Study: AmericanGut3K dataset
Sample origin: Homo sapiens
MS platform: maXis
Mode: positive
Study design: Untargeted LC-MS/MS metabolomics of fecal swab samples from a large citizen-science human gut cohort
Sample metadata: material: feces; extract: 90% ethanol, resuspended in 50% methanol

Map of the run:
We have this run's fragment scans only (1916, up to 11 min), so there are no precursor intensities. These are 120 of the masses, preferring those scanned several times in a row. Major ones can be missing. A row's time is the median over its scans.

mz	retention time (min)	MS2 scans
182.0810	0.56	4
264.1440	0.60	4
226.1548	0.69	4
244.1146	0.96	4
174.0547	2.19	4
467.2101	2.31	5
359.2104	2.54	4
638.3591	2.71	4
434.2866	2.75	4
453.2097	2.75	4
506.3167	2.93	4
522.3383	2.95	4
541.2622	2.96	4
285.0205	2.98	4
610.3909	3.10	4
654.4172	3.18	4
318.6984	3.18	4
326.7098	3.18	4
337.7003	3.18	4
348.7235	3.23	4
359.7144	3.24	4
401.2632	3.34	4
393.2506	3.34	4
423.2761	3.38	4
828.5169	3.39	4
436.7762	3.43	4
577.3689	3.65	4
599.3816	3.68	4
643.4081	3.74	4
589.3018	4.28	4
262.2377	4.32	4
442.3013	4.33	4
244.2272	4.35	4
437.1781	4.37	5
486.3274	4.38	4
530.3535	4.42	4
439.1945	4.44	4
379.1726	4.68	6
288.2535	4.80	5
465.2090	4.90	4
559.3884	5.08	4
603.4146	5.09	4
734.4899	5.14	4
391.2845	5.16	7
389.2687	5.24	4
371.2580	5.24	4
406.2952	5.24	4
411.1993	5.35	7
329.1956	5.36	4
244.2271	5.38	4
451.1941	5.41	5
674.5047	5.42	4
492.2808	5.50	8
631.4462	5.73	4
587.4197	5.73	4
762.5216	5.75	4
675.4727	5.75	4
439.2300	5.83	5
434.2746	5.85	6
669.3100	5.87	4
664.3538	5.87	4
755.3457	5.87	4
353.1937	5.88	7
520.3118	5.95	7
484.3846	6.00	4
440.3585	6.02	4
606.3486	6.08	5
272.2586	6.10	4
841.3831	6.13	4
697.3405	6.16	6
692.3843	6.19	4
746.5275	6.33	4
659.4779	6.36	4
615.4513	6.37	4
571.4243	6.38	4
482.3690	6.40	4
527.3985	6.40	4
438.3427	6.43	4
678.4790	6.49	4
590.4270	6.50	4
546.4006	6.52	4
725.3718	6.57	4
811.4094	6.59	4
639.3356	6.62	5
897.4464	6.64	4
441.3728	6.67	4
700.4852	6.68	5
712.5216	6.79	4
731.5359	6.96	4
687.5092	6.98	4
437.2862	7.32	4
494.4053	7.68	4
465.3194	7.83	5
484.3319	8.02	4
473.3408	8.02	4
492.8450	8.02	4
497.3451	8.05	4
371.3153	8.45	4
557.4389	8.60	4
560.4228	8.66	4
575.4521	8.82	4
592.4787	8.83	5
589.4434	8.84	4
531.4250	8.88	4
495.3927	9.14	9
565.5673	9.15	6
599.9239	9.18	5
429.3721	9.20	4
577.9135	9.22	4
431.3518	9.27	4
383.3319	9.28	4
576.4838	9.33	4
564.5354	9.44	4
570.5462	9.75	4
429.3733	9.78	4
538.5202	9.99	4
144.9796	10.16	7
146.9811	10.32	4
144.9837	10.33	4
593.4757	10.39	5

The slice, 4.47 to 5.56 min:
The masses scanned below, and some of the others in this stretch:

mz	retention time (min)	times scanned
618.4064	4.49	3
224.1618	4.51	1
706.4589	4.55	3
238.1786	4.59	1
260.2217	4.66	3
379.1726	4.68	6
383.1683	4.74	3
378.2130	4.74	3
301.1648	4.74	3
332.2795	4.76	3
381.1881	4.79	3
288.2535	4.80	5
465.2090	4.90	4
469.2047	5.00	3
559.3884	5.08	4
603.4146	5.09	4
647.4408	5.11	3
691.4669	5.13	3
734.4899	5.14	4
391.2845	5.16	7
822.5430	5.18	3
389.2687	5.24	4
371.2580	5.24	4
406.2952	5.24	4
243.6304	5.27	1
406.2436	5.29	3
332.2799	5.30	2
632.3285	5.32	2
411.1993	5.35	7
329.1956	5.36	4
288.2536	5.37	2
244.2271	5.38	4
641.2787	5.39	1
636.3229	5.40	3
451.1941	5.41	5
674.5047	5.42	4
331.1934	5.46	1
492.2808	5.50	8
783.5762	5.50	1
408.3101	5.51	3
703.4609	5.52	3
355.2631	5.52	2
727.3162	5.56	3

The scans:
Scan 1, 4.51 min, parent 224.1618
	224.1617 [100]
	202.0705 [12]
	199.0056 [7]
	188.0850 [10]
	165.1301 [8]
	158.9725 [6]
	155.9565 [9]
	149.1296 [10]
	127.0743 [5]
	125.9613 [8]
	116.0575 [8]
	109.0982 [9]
Ion formula probably C11H23NNaO2+. Another ion of the same compound would help confirm this.

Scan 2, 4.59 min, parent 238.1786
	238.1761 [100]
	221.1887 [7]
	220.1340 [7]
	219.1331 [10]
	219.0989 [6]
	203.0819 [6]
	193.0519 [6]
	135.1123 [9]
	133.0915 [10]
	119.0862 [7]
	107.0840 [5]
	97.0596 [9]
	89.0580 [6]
Ion formula probably C12H25NNaO2+. Another ion of the same compound would help confirm this.

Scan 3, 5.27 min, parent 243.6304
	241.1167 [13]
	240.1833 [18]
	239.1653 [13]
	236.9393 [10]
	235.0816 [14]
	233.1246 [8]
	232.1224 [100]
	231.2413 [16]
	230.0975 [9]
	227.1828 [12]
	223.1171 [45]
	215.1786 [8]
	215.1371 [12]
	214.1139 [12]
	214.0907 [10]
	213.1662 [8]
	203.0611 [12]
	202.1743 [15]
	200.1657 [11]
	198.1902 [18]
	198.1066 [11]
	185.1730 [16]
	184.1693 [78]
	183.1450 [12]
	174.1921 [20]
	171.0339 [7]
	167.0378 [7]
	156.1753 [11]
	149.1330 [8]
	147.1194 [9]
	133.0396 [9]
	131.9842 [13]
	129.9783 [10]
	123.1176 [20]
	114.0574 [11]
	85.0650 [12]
No confident formula. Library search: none.

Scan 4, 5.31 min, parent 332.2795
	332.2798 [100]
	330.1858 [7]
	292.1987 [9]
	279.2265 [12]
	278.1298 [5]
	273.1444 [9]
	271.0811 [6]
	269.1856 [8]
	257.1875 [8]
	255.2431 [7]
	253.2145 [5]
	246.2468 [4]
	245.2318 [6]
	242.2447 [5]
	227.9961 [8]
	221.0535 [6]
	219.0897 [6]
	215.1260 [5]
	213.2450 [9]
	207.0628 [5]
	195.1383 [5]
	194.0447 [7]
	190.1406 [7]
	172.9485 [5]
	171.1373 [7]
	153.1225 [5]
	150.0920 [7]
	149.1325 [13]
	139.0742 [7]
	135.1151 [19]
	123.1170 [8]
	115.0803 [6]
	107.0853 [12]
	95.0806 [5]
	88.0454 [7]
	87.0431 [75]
Ion formula probably C18H38NO4+.
Peak formulas, by exact mass: m/z 87.0431 C4H7O2+; m/z 107.0853 C8H11+; m/z 123.1170 C9H15+; m/z 139.0742 C8H11O2+; m/z 149.1325 C11H17+; m/z 150.0920 C9H12NO+; m/z 171.1373 C10H19O2+; m/z 253.2145 C16H29O2+; m/z 332.2798 C18H38NO4+ precursor

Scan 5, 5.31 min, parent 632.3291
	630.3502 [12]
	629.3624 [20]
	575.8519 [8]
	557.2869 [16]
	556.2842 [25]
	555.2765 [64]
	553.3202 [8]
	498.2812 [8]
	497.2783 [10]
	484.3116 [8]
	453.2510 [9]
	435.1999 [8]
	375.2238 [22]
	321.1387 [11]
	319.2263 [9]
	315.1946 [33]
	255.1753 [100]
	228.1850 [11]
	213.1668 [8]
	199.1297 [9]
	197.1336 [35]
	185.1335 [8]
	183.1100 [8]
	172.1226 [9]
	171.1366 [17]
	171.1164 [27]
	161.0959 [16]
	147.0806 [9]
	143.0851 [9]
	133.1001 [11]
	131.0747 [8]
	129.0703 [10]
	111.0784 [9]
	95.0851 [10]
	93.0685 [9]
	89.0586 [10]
Ion formula probably C30H50NO13+. This scan alone may not settle the call.
Peak formulas, by exact mass: m/z 89.0586 C4H9O2+; m/z 95.0851 C7H11+; m/z 129.0703 C10H9+; m/z 133.1001 C10H13+; m/z 143.0851 C11H11+; m/z 147.0806 C10H11O+; m/z 161.0959 C11H13O+; m/z 171.1164 C13H15+; m/z 171.1366 C10H19O2+; m/z 255.1753 C18H23O+; m/z 315.1946 C20H27O3+; m/z 319.2263 C20H31O3+; m/z 484.3116 C22H46NO10+; m/z 555.2765 C28H43O11+ (loss of C2H7NO2); m/z 556.2842 C28H44O11+•

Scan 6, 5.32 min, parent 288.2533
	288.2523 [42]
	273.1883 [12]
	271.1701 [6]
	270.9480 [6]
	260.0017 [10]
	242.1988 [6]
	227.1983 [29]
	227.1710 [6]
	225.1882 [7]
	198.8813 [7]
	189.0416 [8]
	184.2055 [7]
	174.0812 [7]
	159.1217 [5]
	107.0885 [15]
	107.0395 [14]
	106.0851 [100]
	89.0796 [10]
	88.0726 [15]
Lauryl diethanolamide, CCCCCCCCCCCC(=O)N(CCO)CCO or a close isomer (C16H33NO3, [M+H]+).

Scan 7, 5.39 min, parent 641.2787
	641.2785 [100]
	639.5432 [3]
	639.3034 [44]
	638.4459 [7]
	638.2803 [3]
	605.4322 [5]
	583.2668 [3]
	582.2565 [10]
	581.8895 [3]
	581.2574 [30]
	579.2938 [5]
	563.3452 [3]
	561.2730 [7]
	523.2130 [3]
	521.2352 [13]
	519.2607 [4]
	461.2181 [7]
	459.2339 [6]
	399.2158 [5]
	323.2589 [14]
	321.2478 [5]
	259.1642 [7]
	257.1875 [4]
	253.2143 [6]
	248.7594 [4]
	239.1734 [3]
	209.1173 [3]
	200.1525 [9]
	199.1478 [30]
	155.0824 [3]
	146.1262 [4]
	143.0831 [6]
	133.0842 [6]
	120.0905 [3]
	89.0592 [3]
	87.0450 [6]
Losses from the precursor: C2H4O2 to 581.2574. By mass alone: 89.0592 C4H9O2+. No confident formula. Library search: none.

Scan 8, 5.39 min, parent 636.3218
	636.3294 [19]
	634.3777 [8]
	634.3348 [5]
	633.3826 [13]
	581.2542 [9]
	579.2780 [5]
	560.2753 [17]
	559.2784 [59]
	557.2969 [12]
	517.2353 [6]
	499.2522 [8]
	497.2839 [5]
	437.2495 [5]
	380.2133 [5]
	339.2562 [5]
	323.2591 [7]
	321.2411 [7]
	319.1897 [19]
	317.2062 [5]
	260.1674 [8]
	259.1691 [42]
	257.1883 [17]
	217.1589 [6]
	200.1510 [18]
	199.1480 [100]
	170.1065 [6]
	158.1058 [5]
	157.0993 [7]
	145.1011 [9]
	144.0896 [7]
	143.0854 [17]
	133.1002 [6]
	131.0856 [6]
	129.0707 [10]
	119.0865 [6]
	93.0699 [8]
By mass alone: 145.1011 C11H13+, 143.0854 C11H11+, 133.1002 C10H13+, 131.0856 C10H11+, 93.0699 C7H9+. No confident formula. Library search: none.

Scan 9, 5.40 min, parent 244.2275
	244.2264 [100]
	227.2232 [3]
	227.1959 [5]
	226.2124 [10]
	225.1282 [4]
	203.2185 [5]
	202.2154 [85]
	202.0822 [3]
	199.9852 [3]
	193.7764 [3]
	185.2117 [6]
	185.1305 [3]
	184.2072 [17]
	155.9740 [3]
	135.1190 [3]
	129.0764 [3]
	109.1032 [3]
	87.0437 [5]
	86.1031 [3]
Likely formula C14H29NO2 ([M+H]+, ion C14H30NO2+). This scan alone may not settle the call.
Possible structures for C14H29NO2 [M+H]+ (probability): N-lauroylethanolamine, CCCCCCCCCCCC(=O)NCCO (15%); something else (85%)
Peak formulas, by exact mass: m/z 87.0437 C4H7O2+; m/z 202.2154 C12H28NO+ (loss of C2H2O); m/z 244.2264 C14H30NO2+ precursor

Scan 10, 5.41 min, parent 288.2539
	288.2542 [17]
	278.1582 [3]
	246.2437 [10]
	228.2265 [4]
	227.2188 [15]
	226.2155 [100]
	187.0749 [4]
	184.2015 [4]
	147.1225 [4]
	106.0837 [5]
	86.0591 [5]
Ion formula probably C16H34NO3+. This scan alone may not settle the call.
Peak formulas, by exact mass: m/z 86.0591 C4H8NO+; m/z 226.2155 C14H28NO+ (loss of C2H6O2); m/z 246.2437 C14H32NO2+ (loss of C2H2O); m/z 288.2542 C16H34NO3+ precursor

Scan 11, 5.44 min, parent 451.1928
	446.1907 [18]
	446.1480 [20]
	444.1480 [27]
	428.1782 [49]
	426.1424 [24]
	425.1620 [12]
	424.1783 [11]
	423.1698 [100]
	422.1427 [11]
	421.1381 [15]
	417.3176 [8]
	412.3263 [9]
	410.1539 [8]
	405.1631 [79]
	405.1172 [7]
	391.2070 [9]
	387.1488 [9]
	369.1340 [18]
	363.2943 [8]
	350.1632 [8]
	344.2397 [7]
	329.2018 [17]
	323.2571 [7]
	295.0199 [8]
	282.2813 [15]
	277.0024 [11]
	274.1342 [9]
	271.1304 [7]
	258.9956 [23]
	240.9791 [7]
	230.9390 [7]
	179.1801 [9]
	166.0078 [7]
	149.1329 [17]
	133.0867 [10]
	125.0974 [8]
By mass alone: 149.1329 C11H17+. No confident formula. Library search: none.

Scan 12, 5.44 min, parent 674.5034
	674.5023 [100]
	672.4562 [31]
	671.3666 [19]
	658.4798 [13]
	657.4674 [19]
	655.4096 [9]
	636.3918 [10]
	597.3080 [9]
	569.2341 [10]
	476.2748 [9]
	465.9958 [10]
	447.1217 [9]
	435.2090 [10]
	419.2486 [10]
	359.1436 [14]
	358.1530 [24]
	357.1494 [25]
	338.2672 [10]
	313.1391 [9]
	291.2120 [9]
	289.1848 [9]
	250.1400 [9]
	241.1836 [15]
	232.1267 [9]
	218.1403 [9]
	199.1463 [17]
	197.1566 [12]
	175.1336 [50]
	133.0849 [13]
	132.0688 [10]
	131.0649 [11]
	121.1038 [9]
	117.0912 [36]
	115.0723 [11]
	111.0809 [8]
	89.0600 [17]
Composition C33H72NO12+; not identified further. This scan alone may not settle the call.

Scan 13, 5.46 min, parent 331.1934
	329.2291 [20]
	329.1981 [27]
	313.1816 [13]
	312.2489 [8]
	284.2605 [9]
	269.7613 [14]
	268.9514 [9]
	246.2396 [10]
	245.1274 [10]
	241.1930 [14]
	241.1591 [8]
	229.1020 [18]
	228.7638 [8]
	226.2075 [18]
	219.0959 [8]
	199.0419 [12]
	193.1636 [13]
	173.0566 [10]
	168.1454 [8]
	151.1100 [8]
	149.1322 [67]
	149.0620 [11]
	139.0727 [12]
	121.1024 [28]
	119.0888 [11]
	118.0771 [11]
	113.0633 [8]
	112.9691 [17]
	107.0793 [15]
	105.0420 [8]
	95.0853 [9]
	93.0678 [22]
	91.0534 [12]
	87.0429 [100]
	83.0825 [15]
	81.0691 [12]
Ion formula probably C17H31O4S+. This scan alone may not settle the call.
Peak formulas, by exact mass: m/z 81.0691 C6H9+; m/z 87.0429 C4H7O2+; m/z 91.0534 C7H7+; m/z 95.0853 C7H11+; m/z 112.9691 C4HO2S+; m/z 118.0771 C9H10+•; m/z 119.0888 C6H15S+; m/z 149.0620 C6H13O2S+; m/z 149.1322 C11H17+; m/z 241.1591 C17H21O+; m/z 313.1816 C17H29O3S+ (loss of H2O)

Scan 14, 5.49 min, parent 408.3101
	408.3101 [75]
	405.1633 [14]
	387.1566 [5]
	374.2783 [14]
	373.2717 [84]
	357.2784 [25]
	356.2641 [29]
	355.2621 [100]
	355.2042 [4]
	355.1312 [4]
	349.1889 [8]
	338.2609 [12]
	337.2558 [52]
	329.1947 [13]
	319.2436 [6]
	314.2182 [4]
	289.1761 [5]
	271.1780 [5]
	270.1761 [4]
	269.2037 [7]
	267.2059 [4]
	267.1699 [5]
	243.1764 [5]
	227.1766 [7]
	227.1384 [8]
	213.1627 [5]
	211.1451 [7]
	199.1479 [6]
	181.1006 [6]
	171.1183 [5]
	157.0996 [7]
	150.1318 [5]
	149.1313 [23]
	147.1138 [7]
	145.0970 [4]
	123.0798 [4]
Composition C24H42NO4+; not identified further. This scan alone may not settle the call.
Peak formulas, by exact mass: m/z 123.0798 C8H11O+; m/z 149.1313 C11H17+; m/z 181.1006 C14H13+; m/z 199.1479 C15H19+; m/z 213.1627 C16H21+; m/z 355.2621 C24H35O2+ (loss of 2 H2O + NH3); m/z 373.2717 C24H37O3+ (loss of H2O + NH3); m/z 408.3101 C24H42NO4+ precursor

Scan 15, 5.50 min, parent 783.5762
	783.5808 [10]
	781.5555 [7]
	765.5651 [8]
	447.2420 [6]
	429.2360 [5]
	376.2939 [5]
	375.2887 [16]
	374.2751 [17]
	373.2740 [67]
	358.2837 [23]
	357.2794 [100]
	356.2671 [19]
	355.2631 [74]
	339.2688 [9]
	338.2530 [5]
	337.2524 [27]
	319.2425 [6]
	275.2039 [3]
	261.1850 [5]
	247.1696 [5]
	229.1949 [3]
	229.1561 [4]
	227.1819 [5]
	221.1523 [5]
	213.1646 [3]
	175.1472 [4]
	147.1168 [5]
Tentatively CC(CCC(=O)O)C1CCC2C3C(O)CC4CC(OC(=O)CCC(C)C5CCC6C7C(O)CC8CC(O)CCC8(C)C7CC(O)C56C)CCC4(C)C3CCC12C or a related isomer (C48H78O8, [M+H]+).
Possible structures for C48H78O8 [M+H]+ (probability): CC(CCC(=O)O)C1CCC2C3C(O)CC4CC(OC(=O)CCC(C)C5CCC6C7C(O)CC8CC(O)CCC8(C)C7CC(O)C56C)CCC4(C)C3CCC12C (38%); CC(CCC(=O)OC1CCC2(C)C(C1)CC(O)C1C2CC(O)C2(C)C(C(C)CCC(=O)O)CCC12)C1CCC2C3CCC4CC(O)CCC4(C)C3CC(O)C12C (10%); CC(CCC(=O)OC1CCC2(C)C(C1)CC(O)C1C2CC(O)C2(C)C(C(C)CCC(=O)O)CCC12)C1CCC2C3C(O)CC4CC(O)CCC4(C)C3CCC12C (7%); something else (45%)
Peak formulas, by exact mass: m/z 147.1168 C11H15+; m/z 221.1523 C14H21O2+; m/z 247.1696 C16H23O2+; m/z 261.1850 C17H25O2+; m/z 319.2425 C24H31+; m/z 337.2524 C24H33O+; m/z 339.2688 C24H35O+; m/z 355.2631 C24H35O2+; m/z 357.2794 C24H37O2+; m/z 373.2740 C24H37O3+; m/z 375.2887 C24H39O3+; m/z 765.5651 C48H77O7+ (loss of H2O); m/z 783.5808 C48H79O8+ precursor

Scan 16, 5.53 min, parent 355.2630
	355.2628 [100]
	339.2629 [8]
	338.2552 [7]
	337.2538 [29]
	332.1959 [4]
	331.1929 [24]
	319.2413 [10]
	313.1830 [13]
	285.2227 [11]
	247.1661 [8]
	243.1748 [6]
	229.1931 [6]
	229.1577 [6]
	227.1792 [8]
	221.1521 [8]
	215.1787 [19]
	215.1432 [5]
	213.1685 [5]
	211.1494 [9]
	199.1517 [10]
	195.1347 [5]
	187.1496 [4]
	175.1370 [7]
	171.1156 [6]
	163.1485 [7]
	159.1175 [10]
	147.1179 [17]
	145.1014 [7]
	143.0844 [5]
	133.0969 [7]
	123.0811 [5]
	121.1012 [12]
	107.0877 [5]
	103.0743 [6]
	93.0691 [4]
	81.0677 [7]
Composition C24H35O2+; not identified further. This scan alone may not settle the call.

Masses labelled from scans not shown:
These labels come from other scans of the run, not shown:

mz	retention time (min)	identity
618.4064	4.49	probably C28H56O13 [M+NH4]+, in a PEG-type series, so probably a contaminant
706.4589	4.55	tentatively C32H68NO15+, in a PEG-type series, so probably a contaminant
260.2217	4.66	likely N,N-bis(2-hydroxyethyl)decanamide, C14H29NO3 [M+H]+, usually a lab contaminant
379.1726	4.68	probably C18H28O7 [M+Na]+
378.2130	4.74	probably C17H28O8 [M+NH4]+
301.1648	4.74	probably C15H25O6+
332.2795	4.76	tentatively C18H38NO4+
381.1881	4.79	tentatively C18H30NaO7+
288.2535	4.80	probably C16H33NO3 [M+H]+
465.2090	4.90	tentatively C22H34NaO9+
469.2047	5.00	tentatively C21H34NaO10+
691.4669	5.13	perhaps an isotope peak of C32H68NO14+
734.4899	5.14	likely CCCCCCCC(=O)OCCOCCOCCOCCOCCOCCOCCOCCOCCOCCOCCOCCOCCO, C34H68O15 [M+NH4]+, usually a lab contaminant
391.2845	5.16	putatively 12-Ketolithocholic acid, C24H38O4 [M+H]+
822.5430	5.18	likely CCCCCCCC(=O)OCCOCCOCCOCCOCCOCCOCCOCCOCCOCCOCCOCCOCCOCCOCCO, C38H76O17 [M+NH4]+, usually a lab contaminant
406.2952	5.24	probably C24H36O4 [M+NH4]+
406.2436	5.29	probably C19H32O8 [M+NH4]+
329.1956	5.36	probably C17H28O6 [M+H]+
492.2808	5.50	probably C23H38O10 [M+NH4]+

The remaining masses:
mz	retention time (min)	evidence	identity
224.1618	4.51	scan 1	tentatively C11H23NNaO2+
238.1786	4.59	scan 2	tentatively C12H25NNaO2+
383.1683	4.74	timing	probably [M+Na]+ of the molecule that gives 378.2130 (C17H28O8)
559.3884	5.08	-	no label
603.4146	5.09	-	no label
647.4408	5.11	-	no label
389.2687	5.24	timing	probably [M+H]+ of the molecule that gives 406.2952 (C24H36O4)
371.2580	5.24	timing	probably [M+H-H2O]+ of the molecule that gives 406.2952 (C24H36O4)
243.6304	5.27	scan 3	no label
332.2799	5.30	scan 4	tentatively C18H38NO4+
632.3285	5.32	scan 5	tentatively C30H50NO13+
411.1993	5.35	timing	probably [M+Na]+ of the molecule that gives 406.2436 (C19H32O8)
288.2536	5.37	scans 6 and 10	likely Lauryl diethanolamide or an isomer, C16H33NO3 [M+H]+, usually a lab contaminant
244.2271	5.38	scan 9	probably C14H29NO2 [M+H]+
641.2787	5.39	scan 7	no label
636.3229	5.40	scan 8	no label
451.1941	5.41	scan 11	no label
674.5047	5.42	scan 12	probably C33H72NO12+
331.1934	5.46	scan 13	tentatively C17H31O4S+
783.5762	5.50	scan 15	tentatively CC(CCC(=O)O)C1CCC2C3C(O)CC4CC(OC(=O)CCC(C)C5CCC6C7C(O)CC8CC(O)CCC8(C)C7CC(O)C56C)CCC4(C)C3CCC12C or an isomer, C48H78O8 [M+H]+
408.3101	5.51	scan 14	probably C24H42NO4+
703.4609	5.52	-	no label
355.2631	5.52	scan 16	probably C24H35O2+
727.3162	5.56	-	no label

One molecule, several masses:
- At 4.74 min, 2 masses probably come from one molecule, C17H28O8: 378.2130 [M+NH4]+ and 383.1683 [M+Na]+.
- At 5.24 min, 3 masses probably come from one molecule, C24H36O4: 406.2952 [M+NH4]+, 389.2687 [M+H]+ and 371.2580 [M+H-H2O]+.
- At 5.29 min, 2 masses probably come from one molecule, C19H32O8: 406.2436 [M+NH4]+ and 411.1993 [M+Na]+.